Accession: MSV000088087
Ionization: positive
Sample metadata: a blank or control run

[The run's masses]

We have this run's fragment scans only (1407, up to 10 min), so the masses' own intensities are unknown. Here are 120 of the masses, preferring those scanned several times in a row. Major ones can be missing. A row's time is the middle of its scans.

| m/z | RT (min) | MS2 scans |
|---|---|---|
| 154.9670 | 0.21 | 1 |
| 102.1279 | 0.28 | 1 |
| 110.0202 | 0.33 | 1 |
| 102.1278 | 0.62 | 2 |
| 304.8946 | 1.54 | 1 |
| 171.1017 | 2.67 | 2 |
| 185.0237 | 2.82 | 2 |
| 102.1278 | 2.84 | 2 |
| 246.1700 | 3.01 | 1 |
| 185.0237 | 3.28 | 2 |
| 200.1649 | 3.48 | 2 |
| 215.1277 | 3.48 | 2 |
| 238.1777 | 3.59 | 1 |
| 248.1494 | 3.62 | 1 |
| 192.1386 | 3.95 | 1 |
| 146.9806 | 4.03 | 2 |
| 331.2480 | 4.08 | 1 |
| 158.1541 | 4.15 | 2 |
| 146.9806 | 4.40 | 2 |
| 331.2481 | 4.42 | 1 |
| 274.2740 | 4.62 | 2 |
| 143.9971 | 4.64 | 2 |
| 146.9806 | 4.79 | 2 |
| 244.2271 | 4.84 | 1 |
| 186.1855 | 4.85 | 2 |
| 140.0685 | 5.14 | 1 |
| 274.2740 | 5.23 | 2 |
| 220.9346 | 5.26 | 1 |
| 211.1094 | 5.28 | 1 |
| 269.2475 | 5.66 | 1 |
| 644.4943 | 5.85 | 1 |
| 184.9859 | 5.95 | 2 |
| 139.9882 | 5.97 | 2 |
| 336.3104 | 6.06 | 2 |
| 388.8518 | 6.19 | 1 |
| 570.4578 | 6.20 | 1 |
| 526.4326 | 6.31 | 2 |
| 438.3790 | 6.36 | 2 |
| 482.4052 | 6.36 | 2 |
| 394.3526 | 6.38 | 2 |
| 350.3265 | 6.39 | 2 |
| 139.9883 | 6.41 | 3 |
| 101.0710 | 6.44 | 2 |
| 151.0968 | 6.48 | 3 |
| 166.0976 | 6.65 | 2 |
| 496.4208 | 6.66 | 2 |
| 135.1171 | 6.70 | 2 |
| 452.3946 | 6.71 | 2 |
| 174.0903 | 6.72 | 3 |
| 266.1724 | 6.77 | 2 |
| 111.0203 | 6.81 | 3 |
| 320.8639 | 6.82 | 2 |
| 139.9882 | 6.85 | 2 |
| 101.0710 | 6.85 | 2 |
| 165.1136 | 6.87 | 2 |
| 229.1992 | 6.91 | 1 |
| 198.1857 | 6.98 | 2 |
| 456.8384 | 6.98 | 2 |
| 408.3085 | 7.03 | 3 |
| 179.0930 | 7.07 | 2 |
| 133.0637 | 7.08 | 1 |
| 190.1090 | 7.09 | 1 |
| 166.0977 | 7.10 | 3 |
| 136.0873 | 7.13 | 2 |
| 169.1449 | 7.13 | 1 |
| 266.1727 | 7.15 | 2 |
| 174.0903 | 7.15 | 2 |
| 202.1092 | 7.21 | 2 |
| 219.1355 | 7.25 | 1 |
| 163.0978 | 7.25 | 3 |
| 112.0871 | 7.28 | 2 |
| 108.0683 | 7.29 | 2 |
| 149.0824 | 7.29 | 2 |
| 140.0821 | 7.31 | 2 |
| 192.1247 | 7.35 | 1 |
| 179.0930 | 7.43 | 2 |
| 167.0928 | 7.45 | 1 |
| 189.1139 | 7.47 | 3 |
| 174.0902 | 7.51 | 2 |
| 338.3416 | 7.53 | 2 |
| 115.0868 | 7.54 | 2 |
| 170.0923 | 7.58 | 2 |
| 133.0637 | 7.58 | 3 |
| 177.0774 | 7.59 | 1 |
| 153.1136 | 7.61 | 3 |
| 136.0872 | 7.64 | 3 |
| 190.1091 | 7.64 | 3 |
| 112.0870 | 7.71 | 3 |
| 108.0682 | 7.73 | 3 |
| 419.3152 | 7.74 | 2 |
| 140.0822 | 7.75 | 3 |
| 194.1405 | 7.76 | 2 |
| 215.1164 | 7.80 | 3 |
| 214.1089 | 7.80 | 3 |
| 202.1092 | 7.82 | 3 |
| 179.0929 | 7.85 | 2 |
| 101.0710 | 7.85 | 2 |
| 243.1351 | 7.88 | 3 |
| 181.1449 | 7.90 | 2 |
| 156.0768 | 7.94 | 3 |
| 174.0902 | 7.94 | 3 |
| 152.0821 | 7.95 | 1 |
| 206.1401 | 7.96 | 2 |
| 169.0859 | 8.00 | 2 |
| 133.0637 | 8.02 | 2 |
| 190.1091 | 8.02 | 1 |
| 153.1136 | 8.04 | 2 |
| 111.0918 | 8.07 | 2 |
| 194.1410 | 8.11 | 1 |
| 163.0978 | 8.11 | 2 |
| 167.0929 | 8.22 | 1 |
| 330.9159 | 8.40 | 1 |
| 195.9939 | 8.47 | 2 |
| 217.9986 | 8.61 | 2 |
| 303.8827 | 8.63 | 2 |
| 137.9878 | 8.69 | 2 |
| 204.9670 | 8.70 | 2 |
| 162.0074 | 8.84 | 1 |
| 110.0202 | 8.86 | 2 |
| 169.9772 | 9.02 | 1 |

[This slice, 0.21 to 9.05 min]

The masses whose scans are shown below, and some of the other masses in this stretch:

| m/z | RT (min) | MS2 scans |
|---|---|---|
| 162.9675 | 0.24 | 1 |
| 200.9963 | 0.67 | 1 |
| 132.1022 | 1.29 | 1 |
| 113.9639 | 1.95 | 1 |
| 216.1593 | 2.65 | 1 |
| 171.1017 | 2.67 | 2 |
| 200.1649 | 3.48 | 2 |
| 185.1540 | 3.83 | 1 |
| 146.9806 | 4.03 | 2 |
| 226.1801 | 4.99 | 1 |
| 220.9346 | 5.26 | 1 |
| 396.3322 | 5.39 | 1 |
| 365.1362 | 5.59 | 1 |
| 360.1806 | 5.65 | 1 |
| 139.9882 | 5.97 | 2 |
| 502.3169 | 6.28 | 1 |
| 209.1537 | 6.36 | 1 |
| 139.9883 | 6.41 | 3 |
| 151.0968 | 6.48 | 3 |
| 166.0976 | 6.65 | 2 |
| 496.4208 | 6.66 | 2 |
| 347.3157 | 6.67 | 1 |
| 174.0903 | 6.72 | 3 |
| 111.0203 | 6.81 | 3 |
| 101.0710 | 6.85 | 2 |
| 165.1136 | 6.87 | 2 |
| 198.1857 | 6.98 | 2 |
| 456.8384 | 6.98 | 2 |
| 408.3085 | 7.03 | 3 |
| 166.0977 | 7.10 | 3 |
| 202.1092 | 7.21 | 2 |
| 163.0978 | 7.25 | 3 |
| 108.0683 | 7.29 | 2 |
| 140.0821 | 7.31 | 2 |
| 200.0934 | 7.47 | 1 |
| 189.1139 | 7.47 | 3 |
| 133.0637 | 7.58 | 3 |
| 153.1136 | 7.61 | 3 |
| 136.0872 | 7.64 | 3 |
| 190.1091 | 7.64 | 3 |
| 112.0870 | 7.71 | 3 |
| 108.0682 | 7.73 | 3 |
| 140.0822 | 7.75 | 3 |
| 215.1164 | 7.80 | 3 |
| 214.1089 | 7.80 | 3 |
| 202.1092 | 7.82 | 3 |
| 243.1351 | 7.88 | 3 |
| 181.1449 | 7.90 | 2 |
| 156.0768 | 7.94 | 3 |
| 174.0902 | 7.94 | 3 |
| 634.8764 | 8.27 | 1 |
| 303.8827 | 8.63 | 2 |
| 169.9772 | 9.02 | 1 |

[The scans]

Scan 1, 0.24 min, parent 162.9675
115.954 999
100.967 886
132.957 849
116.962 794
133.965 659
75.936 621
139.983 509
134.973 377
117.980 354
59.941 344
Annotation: Reads as inorganic or metal-containing ion.

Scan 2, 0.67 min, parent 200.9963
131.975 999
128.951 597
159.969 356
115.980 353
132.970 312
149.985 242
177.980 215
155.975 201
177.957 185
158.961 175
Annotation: Reads as inorganic or metal-containing ion.

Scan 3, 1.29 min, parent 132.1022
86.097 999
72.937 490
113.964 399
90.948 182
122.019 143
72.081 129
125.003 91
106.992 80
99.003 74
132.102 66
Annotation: Ion C6H14NO2+, likely [M+H]+ of C6H13NO2; structure open.

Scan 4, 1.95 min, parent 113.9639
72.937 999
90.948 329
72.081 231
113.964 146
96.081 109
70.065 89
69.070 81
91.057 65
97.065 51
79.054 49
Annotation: Likely iron adduct ion: FeC2H4NO+.

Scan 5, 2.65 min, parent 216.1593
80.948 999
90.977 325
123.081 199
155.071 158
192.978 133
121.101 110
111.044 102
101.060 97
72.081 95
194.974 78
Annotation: Tentative composition C11H22NO3+. Much of the strong signal is not assigned to this ion.

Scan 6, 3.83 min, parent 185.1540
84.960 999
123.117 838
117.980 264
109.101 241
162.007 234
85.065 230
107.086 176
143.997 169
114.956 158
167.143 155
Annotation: Ion C11H21O2+, likely [M+H]+ of C11H20O2; structure open. Much of the strong signal is not assigned to this ion.

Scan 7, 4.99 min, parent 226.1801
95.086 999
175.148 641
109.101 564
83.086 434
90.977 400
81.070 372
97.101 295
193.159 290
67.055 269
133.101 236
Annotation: Tentative composition C13H24NO2+.
Peak assignments: m/z 133.101 C10H13+ | m/z 109.101 C8H13+ (loss of C5H11NO2) | m/z 97.101 C7H13+ (loss of C6H11NO2) | m/z 95.086 C7H11+ (loss of C6H13NO2) | m/z 83.086 C6H11+ (loss of C7H13NO2) | m/z 81.070 C6H9+ (loss of C7H15NO2) | m/z 67.055 C5H7+ (loss of C8H17NO2)

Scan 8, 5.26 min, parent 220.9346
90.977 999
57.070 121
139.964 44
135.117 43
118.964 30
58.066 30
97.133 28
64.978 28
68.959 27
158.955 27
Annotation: Reads as inorganic or metal-containing ion.

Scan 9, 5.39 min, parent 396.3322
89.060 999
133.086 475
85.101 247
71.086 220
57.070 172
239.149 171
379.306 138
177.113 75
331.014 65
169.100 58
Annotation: [M+NH4]+ of C20H42O6; a weak lead is 2-[2-[2-[2-(2-decoxyethoxy)ethoxy]ethoxy]ethoxy]ethanol, CCCCCCCCCCOCCOCCOCCOCCOCCO or something close to it. Class: Organooxygen compounds.
Peak assignments: m/z 379.306 C20H43O6+ (loss of NH3) | m/z 239.149 C10H23O6+ (loss of C10H23N) | m/z 177.113 C8H17O4+ | m/z 133.086 C6H13O3+ | m/z 89.060 C4H9O2+ | m/z 85.101 C6H13+ | m/z 71.086 C5H11+ | m/z 57.070 C4H9+

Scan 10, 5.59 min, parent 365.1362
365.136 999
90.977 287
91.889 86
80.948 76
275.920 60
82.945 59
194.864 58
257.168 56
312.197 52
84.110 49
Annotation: Composition C20H22NaO5+; not identified further. This ion alone may not settle the call.

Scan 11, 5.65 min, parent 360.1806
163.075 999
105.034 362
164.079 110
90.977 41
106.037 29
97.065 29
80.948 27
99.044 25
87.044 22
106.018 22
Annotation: [M+NH4]+ of C20H22O5; best candidate, uncertain: Di(propylene glycol) dibenzoate, CC(COCC(C)OC(=O)c1ccccc1)OC(=O)c1ccccc1. Class: Benzene and substituted derivatives.
Candidates for C20H22O5 [M+NH4]+, with the chance of each: Di(propylene glycol) dibenzoate, CC(COCC(C)OC(=O)c1ccccc1)OC(=O)c1ccccc1, p=62% | 2-(2-benzoyloxypropoxy)propyl benzoate, CC(COC(=O)c1ccccc1)OCC(C)OC(=O)c1ccccc1, p=14% | 2-(1-benzoyloxypropan-2-yloxy)propyl benzoate, CC(COC(=O)c1ccccc1)OC(C)COC(=O)c1ccccc1, p=6% | 3-(3-benzoyloxypropoxy)propyl benzoate, O=C(OCCCOCCCOC(=O)c1ccccc1)c1ccccc1, p=4% | none of these, p=14%
Peak assignments: m/z 163.075 C10H11O2+ (loss of C10H15NO3) | m/z 105.034 C7H5O+

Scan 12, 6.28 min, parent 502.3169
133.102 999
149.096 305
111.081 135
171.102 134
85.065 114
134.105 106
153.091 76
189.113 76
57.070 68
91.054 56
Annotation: [M+NH4]+ of C29H40O6, probably CCCc1ccc(C2OC(C(O)CO)C3OC(c4ccc(CCC)cc4)OC(CCC)C3O2)cc1. Class: Benzene and substituted derivatives.
Candidates for C29H40O6 [M+NH4]+, with the chance of each: CCCc1ccc(C2OC(C(O)CO)C3OC(c4ccc(CCC)cc4)OC(CCC)C3O2)cc1, p=79% | none of these, p=21%
Peak assignments: m/z 189.113 C9H17O4+ | m/z 171.102 C9H15O3+ | m/z 153.091 C9H13O2+ | m/z 149.096 C10H13O+ | m/z 133.102 C10H13+ | m/z 111.081 C7H11O+ | m/z 91.054 C7H7+ benzyl/tropylium | m/z 85.065 C5H9O+ | m/z 57.070 C4H9+

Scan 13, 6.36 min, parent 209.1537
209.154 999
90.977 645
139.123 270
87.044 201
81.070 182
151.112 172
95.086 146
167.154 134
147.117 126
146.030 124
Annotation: Tentative composition C13H21O2+. This ion alone may not settle the call.

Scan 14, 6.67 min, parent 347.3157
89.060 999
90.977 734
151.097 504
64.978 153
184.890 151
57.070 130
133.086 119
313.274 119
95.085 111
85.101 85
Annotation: [M+H]+ of C20H42O4; a weak lead is 2-[2-(2-tetradecoxyethoxy)ethoxy]ethanol, CCCCCCCCCCCCCCOCCOCCOCCO or something close to it. Class: Organooxygen compounds.
Peak assignments: m/z 313.274 C19H37O3+ | m/z 151.097 C6H15O4+ (loss of C14H28) | m/z 95.085 C7H11+ | m/z 85.101 C6H13+ | m/z 57.070 C4H9+

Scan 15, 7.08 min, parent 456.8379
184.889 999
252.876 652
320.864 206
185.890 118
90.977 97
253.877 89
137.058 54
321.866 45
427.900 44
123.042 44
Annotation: Reads as inorganic or metal-containing ion.

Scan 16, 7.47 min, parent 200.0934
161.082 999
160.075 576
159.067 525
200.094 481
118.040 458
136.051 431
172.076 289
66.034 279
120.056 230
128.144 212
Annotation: Tentative composition C10H10N5+. This spectrum alone may not be enough to confirm it.
Peak assignments: m/z 200.094 C10H10N5+ (precursor) | m/z 161.082 C8H9N4+ (loss of C2HN) | m/z 160.075 C8H8N4+• | m/z 159.067 C8H7N4+ (loss of C2H3N) | m/z 120.056 C6H6N3+ (loss of C4H4N2) | m/z 118.040 C6H4N3+ (loss of C4H6N2) | m/z 66.034 C4H4N+ (loss of C6H6N4)

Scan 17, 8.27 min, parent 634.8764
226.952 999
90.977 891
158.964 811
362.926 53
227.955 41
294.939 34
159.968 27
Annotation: Reads as salt cluster ion.

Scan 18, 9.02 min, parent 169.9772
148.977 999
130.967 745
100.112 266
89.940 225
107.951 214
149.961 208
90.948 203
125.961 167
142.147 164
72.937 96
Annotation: Likely iron adduct ion: FeC4H6N2O2+.

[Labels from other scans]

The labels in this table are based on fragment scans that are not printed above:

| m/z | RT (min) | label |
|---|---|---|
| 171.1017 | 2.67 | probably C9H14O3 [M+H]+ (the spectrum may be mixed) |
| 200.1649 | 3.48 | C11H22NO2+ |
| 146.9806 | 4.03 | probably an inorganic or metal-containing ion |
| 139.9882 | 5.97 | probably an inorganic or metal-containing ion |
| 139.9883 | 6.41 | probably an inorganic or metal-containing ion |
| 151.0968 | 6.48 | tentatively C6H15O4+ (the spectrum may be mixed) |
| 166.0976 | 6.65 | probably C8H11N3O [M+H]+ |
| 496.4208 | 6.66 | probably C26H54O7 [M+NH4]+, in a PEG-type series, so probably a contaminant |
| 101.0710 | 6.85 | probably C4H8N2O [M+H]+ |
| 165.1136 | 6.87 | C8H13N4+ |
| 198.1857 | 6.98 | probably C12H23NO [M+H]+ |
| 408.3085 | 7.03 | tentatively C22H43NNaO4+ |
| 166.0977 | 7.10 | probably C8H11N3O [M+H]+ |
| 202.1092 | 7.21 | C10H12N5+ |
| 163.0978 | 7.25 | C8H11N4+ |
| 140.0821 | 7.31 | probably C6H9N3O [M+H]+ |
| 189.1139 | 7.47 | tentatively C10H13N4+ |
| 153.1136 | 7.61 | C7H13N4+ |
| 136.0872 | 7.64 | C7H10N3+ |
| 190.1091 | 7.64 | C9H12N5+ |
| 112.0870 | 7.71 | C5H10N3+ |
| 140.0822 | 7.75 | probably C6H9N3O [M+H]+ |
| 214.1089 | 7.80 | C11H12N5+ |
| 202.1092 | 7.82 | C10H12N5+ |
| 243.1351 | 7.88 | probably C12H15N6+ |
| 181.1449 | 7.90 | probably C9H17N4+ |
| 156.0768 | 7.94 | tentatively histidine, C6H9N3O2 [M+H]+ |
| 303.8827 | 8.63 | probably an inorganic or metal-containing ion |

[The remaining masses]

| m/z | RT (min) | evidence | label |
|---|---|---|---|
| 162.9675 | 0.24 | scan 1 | probably an inorganic or metal-containing ion |
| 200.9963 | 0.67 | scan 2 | probably an inorganic or metal-containing ion |
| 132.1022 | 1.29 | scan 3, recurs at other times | probably C6H13NO2 [M+H]+ (perhaps background, or a peak's tail) |
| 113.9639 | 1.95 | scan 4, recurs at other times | probably an iron adduct ion (perhaps background, or a peak's tail) |
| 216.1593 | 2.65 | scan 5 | tentatively C11H22NO3+ (the spectrum may be mixed) |
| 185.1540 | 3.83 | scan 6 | probably C11H20O2 [M+H]+ (the spectrum may be mixed) |
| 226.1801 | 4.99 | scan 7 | tentatively C13H24NO2+ |
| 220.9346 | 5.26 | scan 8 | probably an inorganic or metal-containing ion |
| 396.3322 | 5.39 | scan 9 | tentatively 2-[2-[2-[2-(2-decoxyethoxy)ethoxy]ethoxy]ethoxy]ethanol or an isomer, C20H42O6 [M+NH4]+, usually a lab contaminant |
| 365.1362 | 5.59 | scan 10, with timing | probably [M+Na]+ of the molecule that gives 360.1806 (tentatively Di(propylene glycol) dibenzoate), usually a lab contaminant |
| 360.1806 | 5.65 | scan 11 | tentatively Di(propylene glycol) dibenzoate, C20H22O5 [M+NH4]+, usually a lab contaminant |
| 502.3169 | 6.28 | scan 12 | likely CCCc1ccc(C2OC(C(O)CO)C3OC(c4ccc(CCC)cc4)OC(CCC)C3O2)cc1, C29H40O6 [M+NH4]+ |
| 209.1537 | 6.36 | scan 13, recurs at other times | tentatively C13H21O2+ (perhaps background, or a peak's tail) |
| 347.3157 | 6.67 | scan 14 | tentatively 2-[2-(2-tetradecoxyethoxy)ethoxy]ethanol or an isomer, C20H42O4 [M+H]+, usually a lab contaminant |
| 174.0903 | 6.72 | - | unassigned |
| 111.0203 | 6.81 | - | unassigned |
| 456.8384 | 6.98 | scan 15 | probably an inorganic or metal-containing ion |
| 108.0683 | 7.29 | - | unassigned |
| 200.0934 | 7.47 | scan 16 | tentatively C10H10N5+ |
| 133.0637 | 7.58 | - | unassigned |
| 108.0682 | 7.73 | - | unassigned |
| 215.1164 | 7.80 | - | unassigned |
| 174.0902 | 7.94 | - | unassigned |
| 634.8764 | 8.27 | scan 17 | probably a salt cluster ion |
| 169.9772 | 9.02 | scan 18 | probably an iron adduct ion |

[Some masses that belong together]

- At 5.65 min, 2 masses probably come from one molecule, tentatively Di(propylene glycol) dibenzoate (C20H22O5), usually a lab contaminant: 360.1806 [M+NH4]+ and 365.1362 [M+Na]+.